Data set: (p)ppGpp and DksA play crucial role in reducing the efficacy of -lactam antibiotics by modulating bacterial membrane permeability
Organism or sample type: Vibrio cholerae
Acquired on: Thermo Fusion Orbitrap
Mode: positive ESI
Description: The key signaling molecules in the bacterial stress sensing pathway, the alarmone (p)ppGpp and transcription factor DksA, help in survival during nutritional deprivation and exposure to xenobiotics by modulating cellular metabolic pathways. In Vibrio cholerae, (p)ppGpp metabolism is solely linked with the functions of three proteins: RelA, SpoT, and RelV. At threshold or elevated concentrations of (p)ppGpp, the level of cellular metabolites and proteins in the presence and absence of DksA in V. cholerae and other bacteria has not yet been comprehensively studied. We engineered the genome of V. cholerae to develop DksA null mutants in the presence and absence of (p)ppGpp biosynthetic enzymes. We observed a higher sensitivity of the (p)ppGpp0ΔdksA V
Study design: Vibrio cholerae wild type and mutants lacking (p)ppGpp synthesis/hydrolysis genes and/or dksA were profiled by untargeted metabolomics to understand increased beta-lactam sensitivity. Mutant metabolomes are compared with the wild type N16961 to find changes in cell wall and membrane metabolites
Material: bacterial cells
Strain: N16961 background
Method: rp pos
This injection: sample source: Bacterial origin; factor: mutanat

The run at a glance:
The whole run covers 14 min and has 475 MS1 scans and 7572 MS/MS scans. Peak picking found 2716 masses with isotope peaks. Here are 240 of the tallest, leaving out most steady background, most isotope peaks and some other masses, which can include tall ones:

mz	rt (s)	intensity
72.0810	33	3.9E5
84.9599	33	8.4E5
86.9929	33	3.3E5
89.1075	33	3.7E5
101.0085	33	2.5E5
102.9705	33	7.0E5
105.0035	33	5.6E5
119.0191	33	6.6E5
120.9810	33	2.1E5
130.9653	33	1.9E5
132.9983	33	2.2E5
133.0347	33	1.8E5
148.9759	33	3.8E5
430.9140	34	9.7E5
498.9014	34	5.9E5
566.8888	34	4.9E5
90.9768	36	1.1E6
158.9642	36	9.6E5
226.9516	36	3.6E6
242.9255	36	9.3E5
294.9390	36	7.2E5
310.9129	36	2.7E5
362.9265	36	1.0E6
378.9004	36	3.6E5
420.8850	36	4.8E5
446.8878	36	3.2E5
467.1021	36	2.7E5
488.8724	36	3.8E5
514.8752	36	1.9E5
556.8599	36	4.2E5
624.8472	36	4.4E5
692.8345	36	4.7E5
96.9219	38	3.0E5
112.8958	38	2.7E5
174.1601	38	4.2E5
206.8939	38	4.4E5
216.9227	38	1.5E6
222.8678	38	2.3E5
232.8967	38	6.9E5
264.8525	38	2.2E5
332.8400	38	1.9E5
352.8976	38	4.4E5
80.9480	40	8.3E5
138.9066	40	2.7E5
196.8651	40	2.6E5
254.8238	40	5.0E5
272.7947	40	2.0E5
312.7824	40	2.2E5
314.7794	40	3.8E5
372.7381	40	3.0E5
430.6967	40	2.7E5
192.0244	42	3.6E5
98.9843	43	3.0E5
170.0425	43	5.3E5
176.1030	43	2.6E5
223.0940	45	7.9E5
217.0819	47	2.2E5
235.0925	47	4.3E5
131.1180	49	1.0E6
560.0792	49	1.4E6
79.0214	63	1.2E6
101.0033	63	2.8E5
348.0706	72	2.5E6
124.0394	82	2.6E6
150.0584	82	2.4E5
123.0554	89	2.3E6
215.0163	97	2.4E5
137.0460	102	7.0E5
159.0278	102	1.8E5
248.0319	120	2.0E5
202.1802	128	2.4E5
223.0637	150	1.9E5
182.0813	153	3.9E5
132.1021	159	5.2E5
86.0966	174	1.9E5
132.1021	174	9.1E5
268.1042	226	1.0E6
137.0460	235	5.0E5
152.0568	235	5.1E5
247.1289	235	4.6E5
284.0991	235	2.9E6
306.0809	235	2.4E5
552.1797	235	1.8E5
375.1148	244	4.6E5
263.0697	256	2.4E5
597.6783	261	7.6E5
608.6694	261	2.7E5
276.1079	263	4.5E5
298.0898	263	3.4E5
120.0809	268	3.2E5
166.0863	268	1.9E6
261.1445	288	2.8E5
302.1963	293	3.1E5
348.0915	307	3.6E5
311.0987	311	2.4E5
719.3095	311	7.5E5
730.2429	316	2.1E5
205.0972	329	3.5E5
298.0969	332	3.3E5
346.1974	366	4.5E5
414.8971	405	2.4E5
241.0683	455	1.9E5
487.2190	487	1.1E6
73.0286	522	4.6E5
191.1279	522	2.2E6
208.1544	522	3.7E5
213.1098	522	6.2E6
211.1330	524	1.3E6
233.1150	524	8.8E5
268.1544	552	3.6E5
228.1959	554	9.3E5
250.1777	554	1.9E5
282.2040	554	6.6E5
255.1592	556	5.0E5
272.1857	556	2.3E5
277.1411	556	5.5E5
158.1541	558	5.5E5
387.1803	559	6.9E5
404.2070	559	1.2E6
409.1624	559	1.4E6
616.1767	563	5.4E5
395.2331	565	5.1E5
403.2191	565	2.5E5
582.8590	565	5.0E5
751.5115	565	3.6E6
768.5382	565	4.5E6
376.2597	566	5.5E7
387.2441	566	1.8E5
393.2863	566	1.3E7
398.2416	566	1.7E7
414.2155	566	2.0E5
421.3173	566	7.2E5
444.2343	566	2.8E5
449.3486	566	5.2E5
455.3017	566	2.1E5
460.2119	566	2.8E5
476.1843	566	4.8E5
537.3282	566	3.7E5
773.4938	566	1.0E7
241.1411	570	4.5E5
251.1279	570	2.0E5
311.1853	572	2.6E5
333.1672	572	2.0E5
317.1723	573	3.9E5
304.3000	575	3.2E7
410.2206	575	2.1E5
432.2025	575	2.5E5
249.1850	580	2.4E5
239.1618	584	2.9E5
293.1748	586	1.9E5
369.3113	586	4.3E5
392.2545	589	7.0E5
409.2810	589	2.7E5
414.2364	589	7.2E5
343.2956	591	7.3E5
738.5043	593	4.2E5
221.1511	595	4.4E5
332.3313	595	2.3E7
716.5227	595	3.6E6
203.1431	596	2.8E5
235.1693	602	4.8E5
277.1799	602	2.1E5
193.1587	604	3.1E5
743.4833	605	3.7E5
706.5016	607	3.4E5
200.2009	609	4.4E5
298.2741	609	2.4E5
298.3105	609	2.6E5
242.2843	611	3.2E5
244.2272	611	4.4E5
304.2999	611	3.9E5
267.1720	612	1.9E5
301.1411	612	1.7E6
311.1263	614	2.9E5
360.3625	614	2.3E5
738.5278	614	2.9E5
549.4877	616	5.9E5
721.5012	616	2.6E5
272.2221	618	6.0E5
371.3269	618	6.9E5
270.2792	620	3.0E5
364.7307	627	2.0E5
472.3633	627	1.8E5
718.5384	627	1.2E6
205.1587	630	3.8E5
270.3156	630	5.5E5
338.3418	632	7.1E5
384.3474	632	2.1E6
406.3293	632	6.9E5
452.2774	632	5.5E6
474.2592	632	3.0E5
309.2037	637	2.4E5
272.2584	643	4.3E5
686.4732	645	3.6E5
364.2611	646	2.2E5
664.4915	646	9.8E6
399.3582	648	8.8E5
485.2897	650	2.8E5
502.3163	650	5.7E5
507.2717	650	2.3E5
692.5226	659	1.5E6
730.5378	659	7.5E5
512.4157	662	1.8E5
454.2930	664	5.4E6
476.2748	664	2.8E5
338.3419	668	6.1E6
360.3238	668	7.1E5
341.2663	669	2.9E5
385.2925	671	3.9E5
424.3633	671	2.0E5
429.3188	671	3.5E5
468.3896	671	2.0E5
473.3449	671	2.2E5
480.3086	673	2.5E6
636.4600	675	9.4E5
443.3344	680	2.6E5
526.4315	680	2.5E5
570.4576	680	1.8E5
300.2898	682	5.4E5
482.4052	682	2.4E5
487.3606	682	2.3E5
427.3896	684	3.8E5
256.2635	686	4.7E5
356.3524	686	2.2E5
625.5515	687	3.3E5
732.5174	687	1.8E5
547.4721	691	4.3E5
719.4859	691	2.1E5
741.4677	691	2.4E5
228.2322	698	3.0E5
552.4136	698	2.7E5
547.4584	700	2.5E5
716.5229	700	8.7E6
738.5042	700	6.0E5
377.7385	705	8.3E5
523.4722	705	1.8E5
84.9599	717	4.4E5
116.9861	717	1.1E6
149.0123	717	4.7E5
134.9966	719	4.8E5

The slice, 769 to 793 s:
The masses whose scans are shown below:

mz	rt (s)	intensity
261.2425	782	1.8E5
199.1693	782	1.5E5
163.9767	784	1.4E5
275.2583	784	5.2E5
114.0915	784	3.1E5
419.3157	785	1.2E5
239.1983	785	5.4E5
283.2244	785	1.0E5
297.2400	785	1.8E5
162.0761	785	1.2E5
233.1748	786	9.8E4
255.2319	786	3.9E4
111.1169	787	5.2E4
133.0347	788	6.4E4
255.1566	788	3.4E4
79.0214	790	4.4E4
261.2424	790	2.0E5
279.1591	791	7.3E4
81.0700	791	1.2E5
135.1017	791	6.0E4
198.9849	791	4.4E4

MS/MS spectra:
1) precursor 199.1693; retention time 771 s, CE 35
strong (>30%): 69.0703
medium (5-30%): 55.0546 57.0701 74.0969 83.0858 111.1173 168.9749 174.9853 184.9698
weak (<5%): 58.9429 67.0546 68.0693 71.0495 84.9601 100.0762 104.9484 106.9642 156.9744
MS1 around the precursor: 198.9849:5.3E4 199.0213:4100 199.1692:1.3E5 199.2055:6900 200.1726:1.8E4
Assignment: C12H23O2+; most likely C12H22O2 as [M+H]+. No structure assigned.
Peak assignments:
- 55.0546: C4H7+
- 57.0701: C4H9+
- 67.0546: C5H7+
- 69.0703: C5H9+
- 83.0858: C6H11+
- 111.1173: C8H15+ (C4H8O2 lost)

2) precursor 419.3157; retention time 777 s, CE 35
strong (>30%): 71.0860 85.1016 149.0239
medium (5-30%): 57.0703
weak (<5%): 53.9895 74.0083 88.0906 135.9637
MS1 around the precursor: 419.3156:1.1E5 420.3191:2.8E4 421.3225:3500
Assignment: C26H43O4+ fits the precursor's mass; [M+H]+ of C26H42O4. Structure not assigned.
Peak assignments:
- 57.0703: C4H9+
- 71.0860: C5H11+
- 85.1016: C6H13+
- 149.0239: C8H5O3+

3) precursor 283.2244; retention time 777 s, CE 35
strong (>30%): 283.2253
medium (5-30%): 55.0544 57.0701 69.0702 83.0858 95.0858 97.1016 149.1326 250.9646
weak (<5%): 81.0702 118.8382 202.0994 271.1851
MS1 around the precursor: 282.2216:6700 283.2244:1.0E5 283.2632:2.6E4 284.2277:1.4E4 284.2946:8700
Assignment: C15H32NaO3+; most likely C15H32O3 as [M+Na]+. No structure assigned. Likely class: Organooxygen compounds. Another ion of the same compound would help confirm this.
Peak assignments:
- 55.0544: C4H7+
- 57.0701: C4H9+
- 69.0702: C5H9+
- 81.0702: C6H9+
- 83.0858: C6H11+
- 95.0858: C7H11+
- 97.1016: C7H13+
- 149.1326: C11H17+
- 283.2253: C15H32NaO3+ (precursor)

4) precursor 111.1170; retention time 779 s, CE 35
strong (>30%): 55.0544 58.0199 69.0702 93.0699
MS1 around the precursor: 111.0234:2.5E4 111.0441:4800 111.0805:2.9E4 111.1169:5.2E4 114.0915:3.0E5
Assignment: Ion formula C8H15+; adduct and structure open.
Peak assignments:
- 55.0544: C4H7+ (C4H8 lost)
- 69.0702: C5H9+ (C3H6 lost)

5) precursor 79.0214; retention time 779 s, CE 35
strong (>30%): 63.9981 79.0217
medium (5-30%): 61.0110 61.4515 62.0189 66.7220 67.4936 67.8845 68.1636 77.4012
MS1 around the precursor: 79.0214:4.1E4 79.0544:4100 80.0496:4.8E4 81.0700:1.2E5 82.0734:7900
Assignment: [M+H]+ of C2H6OS: Dimethyl sulfoxide, C[S+](C)[O-].
Peak assignments:
- 61.0110: C2H5S+ (H2O lost)
- 79.0217: C2H7OS+ (precursor)
Chance of each structure for C2H6OS [M+H]+:
- Dimethyl sulfoxide, C[S+](C)[O-]: 0.90
- none of these: 0.10

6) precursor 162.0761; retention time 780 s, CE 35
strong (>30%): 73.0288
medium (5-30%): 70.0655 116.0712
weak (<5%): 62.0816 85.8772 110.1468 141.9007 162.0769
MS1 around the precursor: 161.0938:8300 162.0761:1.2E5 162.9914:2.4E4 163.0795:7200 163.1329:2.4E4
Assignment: Ion formula C6H12NO4+; adduct and structure open.
Peak assignments:
- 70.0655: C4H8N+ (C2H4O4 lost)
- 73.0288: C3H5O2+ (C3H7NO2 lost)
- 116.0712: C5H10NO2+ (CH2O2 lost)
- 162.0769: C6H12NO4+ (precursor)

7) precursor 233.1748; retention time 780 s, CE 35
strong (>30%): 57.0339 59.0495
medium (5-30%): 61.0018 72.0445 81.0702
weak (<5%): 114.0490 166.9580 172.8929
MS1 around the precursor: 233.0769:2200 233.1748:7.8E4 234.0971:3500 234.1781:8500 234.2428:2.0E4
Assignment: Ion formula C12H25O4+; adduct and structure open.
Peak assignments:
- 57.0339: C3H5O+
- 59.0495: C3H7O+
- 81.0702: C6H9+
Chance of each structure:
- C=CCOCC(C)OCC(C)OCC(C)O as [M+H]+: 0.05
- Tetrapropylene glycol, CC(O)COC(C)COC(C)COC(C)CO as [M+H-H2O]+: 0.05
- none of these: 0.90

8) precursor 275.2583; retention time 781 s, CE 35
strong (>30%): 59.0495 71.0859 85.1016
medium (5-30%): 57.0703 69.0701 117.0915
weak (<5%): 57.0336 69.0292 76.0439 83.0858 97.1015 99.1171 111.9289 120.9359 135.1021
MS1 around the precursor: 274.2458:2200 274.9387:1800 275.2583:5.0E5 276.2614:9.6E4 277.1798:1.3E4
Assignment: C16H35O3+; most likely C16H34O3 as [M+H]+. No structure assigned.
Peak assignments:
- 57.0703: C4H9+
- 59.0495: C3H7O+
- 69.0701: C5H9+
- 71.0859: C5H11+
- 85.1016: C6H13+
- 117.0915: C6H13O2+
Chance of each structure for C16H34O3 [M+H]+:
- 1-(1-decoxypropan-2-yloxy)propan-2-ol, CCCCCCCCCCOCC(C)OCC(C)O: 0.11
- CC(C)CCCC(C)CCOCC(C)OCC(C)O (in silico): 0.08
- none of these: 0.81

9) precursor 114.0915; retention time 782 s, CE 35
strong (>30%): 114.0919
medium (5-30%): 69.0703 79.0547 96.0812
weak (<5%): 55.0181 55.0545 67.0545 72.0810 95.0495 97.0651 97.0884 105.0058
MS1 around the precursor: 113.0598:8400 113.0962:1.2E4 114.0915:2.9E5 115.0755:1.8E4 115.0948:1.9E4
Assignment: Ion formula C6H12NO+; adduct and structure open.
Peak assignments:
- 55.0181: C3H3O+ (C3H9N lost)
- 55.0545: C4H7+ (C2H5NO lost)
- 67.0545: C5H7+ (CH5NO lost)
- 69.0703: C5H9+ (CH3NO lost)
- 72.0810: C4H10N+ (C2H2O lost)
- 79.0547: C6H7+ (H2O + NH3 lost)
- 96.0812: C6H10N+ (H2O lost)
- 97.0651: C6H9O+ (NH3 lost)
- 114.0919: C6H12NO+ (precursor)

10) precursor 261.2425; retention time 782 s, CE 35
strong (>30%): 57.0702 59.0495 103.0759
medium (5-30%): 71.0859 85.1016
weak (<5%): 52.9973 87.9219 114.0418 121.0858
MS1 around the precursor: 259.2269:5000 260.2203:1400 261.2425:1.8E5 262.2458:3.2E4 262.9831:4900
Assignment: C15H33O3+; most likely C15H32O3 as [M+H]+. No structure assigned. Likely class: Organooxygen compounds.
Peak assignments:
- 57.0702: C4H9+
- 59.0495: C3H7O+
- 71.0859: C5H11+
- 85.1016: C6H13+
- 103.0759: C5H11O2+
Chance of each structure for C15H32O3 [M+H]+:
- 1-[2-(2-methoxyethoxy)ethoxy]decane, CCCCCCCCCCOCCOCCOC: 0.45
- none of these: 0.55

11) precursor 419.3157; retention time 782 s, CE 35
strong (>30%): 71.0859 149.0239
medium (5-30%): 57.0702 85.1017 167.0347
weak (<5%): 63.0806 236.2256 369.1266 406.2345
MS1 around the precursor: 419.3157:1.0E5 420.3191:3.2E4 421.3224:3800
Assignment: Formula only (level 4): C26H42O4, [M+H]+.
Peak assignments:
- 57.0702: C4H9+
- 71.0859: C5H11+
- 85.1017: C6H13+
- 149.0239: C8H5O3+
- 167.0347: C8H7O4+

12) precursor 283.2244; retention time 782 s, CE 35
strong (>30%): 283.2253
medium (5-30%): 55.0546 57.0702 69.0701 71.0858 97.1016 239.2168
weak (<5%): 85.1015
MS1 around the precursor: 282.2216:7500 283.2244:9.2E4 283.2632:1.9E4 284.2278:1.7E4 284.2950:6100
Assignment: C15H32NaO3+; most likely C15H32O3 as [M+Na]+. No structure assigned. Another ion of the same compound would help confirm this.
Peak assignments:
- 55.0546: C4H7+
- 57.0702: C4H9+
- 69.0701: C5H9+
- 71.0858: C5H11+
- 85.1015: C6H13+
- 97.1016: C7H13+
- 283.2253: C15H32NaO3+ (precursor)

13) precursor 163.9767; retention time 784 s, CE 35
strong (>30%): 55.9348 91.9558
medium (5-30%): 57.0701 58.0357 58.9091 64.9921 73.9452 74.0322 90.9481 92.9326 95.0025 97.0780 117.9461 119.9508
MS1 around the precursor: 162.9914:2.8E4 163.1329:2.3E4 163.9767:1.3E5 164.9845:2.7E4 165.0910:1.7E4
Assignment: Reads as inorganic or metal-containing ion.

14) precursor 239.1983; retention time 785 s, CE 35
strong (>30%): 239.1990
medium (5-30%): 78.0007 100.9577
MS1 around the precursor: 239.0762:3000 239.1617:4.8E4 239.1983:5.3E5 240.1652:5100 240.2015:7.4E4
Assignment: Tentative composition C13H28NaO2+. Another ion of the same compound would help confirm this.

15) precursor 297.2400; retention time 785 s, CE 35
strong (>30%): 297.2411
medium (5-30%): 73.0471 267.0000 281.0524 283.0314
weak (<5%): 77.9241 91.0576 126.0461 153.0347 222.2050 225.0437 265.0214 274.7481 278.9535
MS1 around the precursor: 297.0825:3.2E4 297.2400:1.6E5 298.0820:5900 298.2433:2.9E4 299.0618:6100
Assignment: Ion formula C16H34NaO3+; adduct and structure open. Another ion of the same compound would help confirm this.

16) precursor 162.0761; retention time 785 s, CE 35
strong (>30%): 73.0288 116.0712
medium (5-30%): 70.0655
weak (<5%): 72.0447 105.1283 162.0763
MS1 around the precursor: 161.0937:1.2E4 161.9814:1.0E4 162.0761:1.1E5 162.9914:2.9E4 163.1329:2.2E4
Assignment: Ion formula C6H12NO4+; adduct and structure open.
Peak assignments:
- 70.0655: C4H8N+ (C2H4O4 lost)
- 73.0288: C3H5O2+ (C3H7NO2 lost)
- 116.0712: C5H10NO2+ (CH2O2 lost)
- 162.0763: C6H12NO4+ (precursor)

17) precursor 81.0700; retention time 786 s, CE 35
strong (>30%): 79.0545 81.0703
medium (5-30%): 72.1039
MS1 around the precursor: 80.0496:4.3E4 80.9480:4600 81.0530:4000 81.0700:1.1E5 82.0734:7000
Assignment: Ion formula C6H9+; adduct and structure open. A better scan would help confirm this.

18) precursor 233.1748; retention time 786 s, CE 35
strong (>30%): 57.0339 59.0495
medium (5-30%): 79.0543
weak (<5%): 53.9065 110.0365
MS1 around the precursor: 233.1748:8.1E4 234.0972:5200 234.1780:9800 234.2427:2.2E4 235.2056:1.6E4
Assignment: C12H25O4+; most likely C12H24O4 as [M+H]+. No structure assigned.
Peak assignments:
- 57.0339: C3H5O+
- 59.0495: C3H7O+
- 79.0543: C6H7+

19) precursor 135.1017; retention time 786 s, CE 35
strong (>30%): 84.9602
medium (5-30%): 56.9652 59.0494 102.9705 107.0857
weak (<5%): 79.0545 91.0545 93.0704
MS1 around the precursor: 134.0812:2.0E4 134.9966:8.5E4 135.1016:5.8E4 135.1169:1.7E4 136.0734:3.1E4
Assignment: Tentative composition C6H15O3+. Much of the strong signal is not assigned to this ion. The spectrum may be mixed.

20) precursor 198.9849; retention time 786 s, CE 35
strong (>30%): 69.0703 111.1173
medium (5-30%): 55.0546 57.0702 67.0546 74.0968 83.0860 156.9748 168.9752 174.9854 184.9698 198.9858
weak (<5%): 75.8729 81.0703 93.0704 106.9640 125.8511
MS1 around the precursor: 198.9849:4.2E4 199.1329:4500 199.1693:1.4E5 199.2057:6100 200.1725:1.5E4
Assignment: Formula: undetermined. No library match. The spectrum may be mixed.

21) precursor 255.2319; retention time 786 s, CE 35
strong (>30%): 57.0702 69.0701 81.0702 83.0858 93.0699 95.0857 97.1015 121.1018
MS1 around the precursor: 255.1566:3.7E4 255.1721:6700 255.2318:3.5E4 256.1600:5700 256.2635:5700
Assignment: Ion formula C16H31O2+; adduct and structure open.
Peak assignments:
- 57.0702: C4H9+
- 69.0701: C5H9+
- 81.0702: C6H9+
- 83.0858: C6H11+
- 93.0699: C7H9+
- 95.0857: C7H11+
- 97.1015: C7H13+
- 121.1018: C9H13+

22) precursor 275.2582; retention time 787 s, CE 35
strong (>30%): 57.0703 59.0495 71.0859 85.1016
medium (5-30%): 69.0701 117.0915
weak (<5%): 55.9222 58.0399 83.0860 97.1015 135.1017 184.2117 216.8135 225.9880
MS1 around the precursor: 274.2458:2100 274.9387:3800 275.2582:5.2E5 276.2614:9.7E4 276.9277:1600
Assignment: C16H35O3+; most likely C16H34O3 as [M+H]+. No structure assigned.
Peak assignments:
- 57.0703: C4H9+
- 59.0495: C3H7O+
- 69.0701: C5H9+
- 71.0859: C5H11+
- 85.1016: C6H13+
- 117.0915: C6H13O2+
Chance of each structure for C16H34O3 [M+H]+:
- 1-(1-decoxypropan-2-yloxy)propan-2-ol, CCCCCCCCCCOCC(C)OCC(C)O: 0.11
- CC(C)CCCC(C)CCOCC(C)OCC(C)O (in silico): 0.08
- none of these: 0.81

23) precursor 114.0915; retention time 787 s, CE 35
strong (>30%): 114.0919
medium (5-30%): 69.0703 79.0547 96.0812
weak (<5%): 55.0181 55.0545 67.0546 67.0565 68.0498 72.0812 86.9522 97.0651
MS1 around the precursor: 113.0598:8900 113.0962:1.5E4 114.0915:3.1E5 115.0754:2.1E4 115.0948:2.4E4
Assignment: Ion formula C6H12NO+; adduct and structure open.
Peak assignments:
- 55.0181: C3H3O+ (C3H9N lost)
- 55.0545: C4H7+ (C2H5NO lost)
- 67.0546: C5H7+ (CH5NO lost)
- 68.0498: C4H6N+ (C2H6O lost)
- 69.0703: C5H9+ (CH3NO lost)
- 72.0812: C4H10N+ (C2H2O lost)
- 79.0547: C6H7+ (H2O + NH3 lost)
- 96.0812: C6H10N+ (H2O lost)
- 97.0651: C6H9O+ (NH3 lost)
- 114.0919: C6H12NO+ (precursor)

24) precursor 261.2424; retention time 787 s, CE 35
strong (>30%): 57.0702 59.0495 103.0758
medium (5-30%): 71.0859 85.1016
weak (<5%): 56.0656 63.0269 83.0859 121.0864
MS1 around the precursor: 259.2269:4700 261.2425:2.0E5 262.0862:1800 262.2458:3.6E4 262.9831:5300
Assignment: C15H33O3+; most likely C15H32O3 as [M+H]+. No structure assigned. Likely class: Organooxygen compounds.
Peak assignments:
- 57.0702: C4H9+
- 59.0495: C3H7O+
- 71.0859: C5H11+
- 85.1016: C6H13+
- 103.0758: C5H11O2+
Chance of each structure for C15H32O3 [M+H]+:
- 1-[2-(2-methoxyethoxy)ethoxy]decane, CCCCCCCCCCOCCOCCOC: 0.45
- none of these: 0.55

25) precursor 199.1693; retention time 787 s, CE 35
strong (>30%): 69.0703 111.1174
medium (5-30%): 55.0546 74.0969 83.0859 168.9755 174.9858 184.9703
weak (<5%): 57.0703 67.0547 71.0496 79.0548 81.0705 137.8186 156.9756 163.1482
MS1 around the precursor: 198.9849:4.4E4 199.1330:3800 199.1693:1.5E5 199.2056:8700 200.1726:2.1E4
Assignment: C12H23O2+; most likely C12H22O2 as [M+H]+. No structure assigned.
Peak assignments:
- 55.0546: C4H7+
- 69.0703: C5H9+
- 71.0496: C4H7O+
- 83.0859: C6H11+
- 111.1174: C8H15+ (C4H8O2 lost)

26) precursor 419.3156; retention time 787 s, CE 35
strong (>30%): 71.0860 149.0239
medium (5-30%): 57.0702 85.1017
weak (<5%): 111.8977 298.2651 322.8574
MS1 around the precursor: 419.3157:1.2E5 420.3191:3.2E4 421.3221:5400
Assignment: Ion C26H43O4+; neutral C26H42O4, RDBE 6; structure open.
Peak assignments:
- 57.0702: C4H9+
- 71.0860: C5H11+
- 85.1017: C6H13+
- 149.0239: C8H5O3+

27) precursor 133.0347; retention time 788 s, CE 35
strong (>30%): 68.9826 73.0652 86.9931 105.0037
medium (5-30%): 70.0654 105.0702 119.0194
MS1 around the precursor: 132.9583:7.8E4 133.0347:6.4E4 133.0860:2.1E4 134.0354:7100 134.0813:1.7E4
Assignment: Likely magnesium adduct ion: MgC3H9O4+. The spectrum may be mixed.

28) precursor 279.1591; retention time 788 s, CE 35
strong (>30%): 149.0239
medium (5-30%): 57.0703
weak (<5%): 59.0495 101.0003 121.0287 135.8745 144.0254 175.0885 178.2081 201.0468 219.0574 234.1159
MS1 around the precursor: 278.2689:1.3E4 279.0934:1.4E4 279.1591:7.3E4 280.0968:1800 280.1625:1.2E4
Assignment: [M+H]+ of C16H22O4; probably Dibutyl phthalate, CCCCOC(=O)c1ccccc1C(=O)OCCCC or a near isomer.
Peak assignments:
- 57.0703: C4H9+
- 121.0287: C7H5O2+
- 149.0239: C8H5O3+

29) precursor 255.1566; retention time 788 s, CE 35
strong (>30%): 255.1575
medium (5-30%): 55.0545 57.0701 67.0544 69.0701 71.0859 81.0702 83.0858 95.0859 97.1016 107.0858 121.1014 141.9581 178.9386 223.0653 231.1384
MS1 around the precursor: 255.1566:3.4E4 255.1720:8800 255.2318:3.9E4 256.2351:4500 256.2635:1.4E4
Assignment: Ion formula C12H24NaO4+; adduct and structure open. Another ion of the same compound would help confirm this.
Peak assignments:
- 55.0545: C4H7+
- 57.0701: C4H9+
- 67.0544: C5H7+
- 69.0701: C5H9+
- 71.0859: C5H11+
- 81.0702: C6H9+
- 83.0858: C6H11+
- 95.0859: C7H11+
- 97.1016: C7H13+
- 107.0858: C8H11+
- 121.1014: C9H13+
- 255.1575: C12H24NaO4+ (precursor)

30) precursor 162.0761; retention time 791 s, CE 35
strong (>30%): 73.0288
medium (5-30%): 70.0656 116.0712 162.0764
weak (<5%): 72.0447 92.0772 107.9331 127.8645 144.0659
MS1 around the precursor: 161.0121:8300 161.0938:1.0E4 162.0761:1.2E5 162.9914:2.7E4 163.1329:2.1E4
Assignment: Ion formula C6H12NO4+; adduct and structure open.
Peak assignments:
- 70.0656: C4H8N+ (C2H4O4 lost)
- 73.0288: C3H5O2+ (C3H7NO2 lost)
- 116.0712: C5H10NO2+ (CH2O2 lost)
- 162.0764: C6H12NO4+ (precursor)

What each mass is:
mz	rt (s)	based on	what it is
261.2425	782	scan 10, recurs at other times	probably C15H32O3 [M+H]+ (perhaps background, or a peak's tail)
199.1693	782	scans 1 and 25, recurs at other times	probably C12H22O2 [M+H]+ (perhaps background, or a peak's tail)
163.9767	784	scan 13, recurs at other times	probably an inorganic or metal-containing ion (perhaps background, or a peak's tail)
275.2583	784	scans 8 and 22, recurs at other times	probably C16H34O3 [M+H]+ (perhaps background, or a peak's tail)
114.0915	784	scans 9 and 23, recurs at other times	C6H12NO+ (perhaps background, or a peak's tail)
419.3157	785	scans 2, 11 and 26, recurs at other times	probably C26H42O4 [M+H]+ (perhaps background, or a peak's tail)
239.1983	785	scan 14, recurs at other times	tentatively C13H28NaO2+ (perhaps background, or a peak's tail)
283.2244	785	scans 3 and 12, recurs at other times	probably C15H32O3 [M+Na]+ (perhaps background, or a peak's tail)
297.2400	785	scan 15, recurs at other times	probably C16H34NaO3+ (perhaps background, or a peak's tail)
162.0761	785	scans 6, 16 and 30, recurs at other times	C6H12NO4+ (perhaps background, or a peak's tail)
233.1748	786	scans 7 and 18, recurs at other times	probably C12H24O4 [M+H]+ (perhaps background, or a peak's tail)
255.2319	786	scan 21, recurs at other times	C16H31O2+ (perhaps background, or a peak's tail)
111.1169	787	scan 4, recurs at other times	C8H15+ (perhaps background, or a peak's tail)
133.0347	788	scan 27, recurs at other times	probably a magnesium adduct ion (perhaps background, or a peak's tail)
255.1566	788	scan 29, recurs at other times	probably C12H24NaO4+ (perhaps background, or a peak's tail)
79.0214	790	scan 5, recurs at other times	Dimethyl sulfoxide, C2H6OS [M+H]+, usually a lab contaminant (perhaps background, or a peak's tail)
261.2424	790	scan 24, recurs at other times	probably C15H32O3 [M+H]+ (perhaps background, or a peak's tail)
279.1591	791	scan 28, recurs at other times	likely Dibutyl phthalate or an isomer, C16H22O4 [M+H]+, usually a lab contaminant (perhaps background, or a peak's tail)
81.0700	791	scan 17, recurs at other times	probably C6H9+ (perhaps background, or a peak's tail)
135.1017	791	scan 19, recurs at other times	tentatively C6H15O3+ (the spectrum may be mixed) (perhaps background, or a peak's tail)
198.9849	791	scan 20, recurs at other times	unlabelled (perhaps background, or a peak's tail)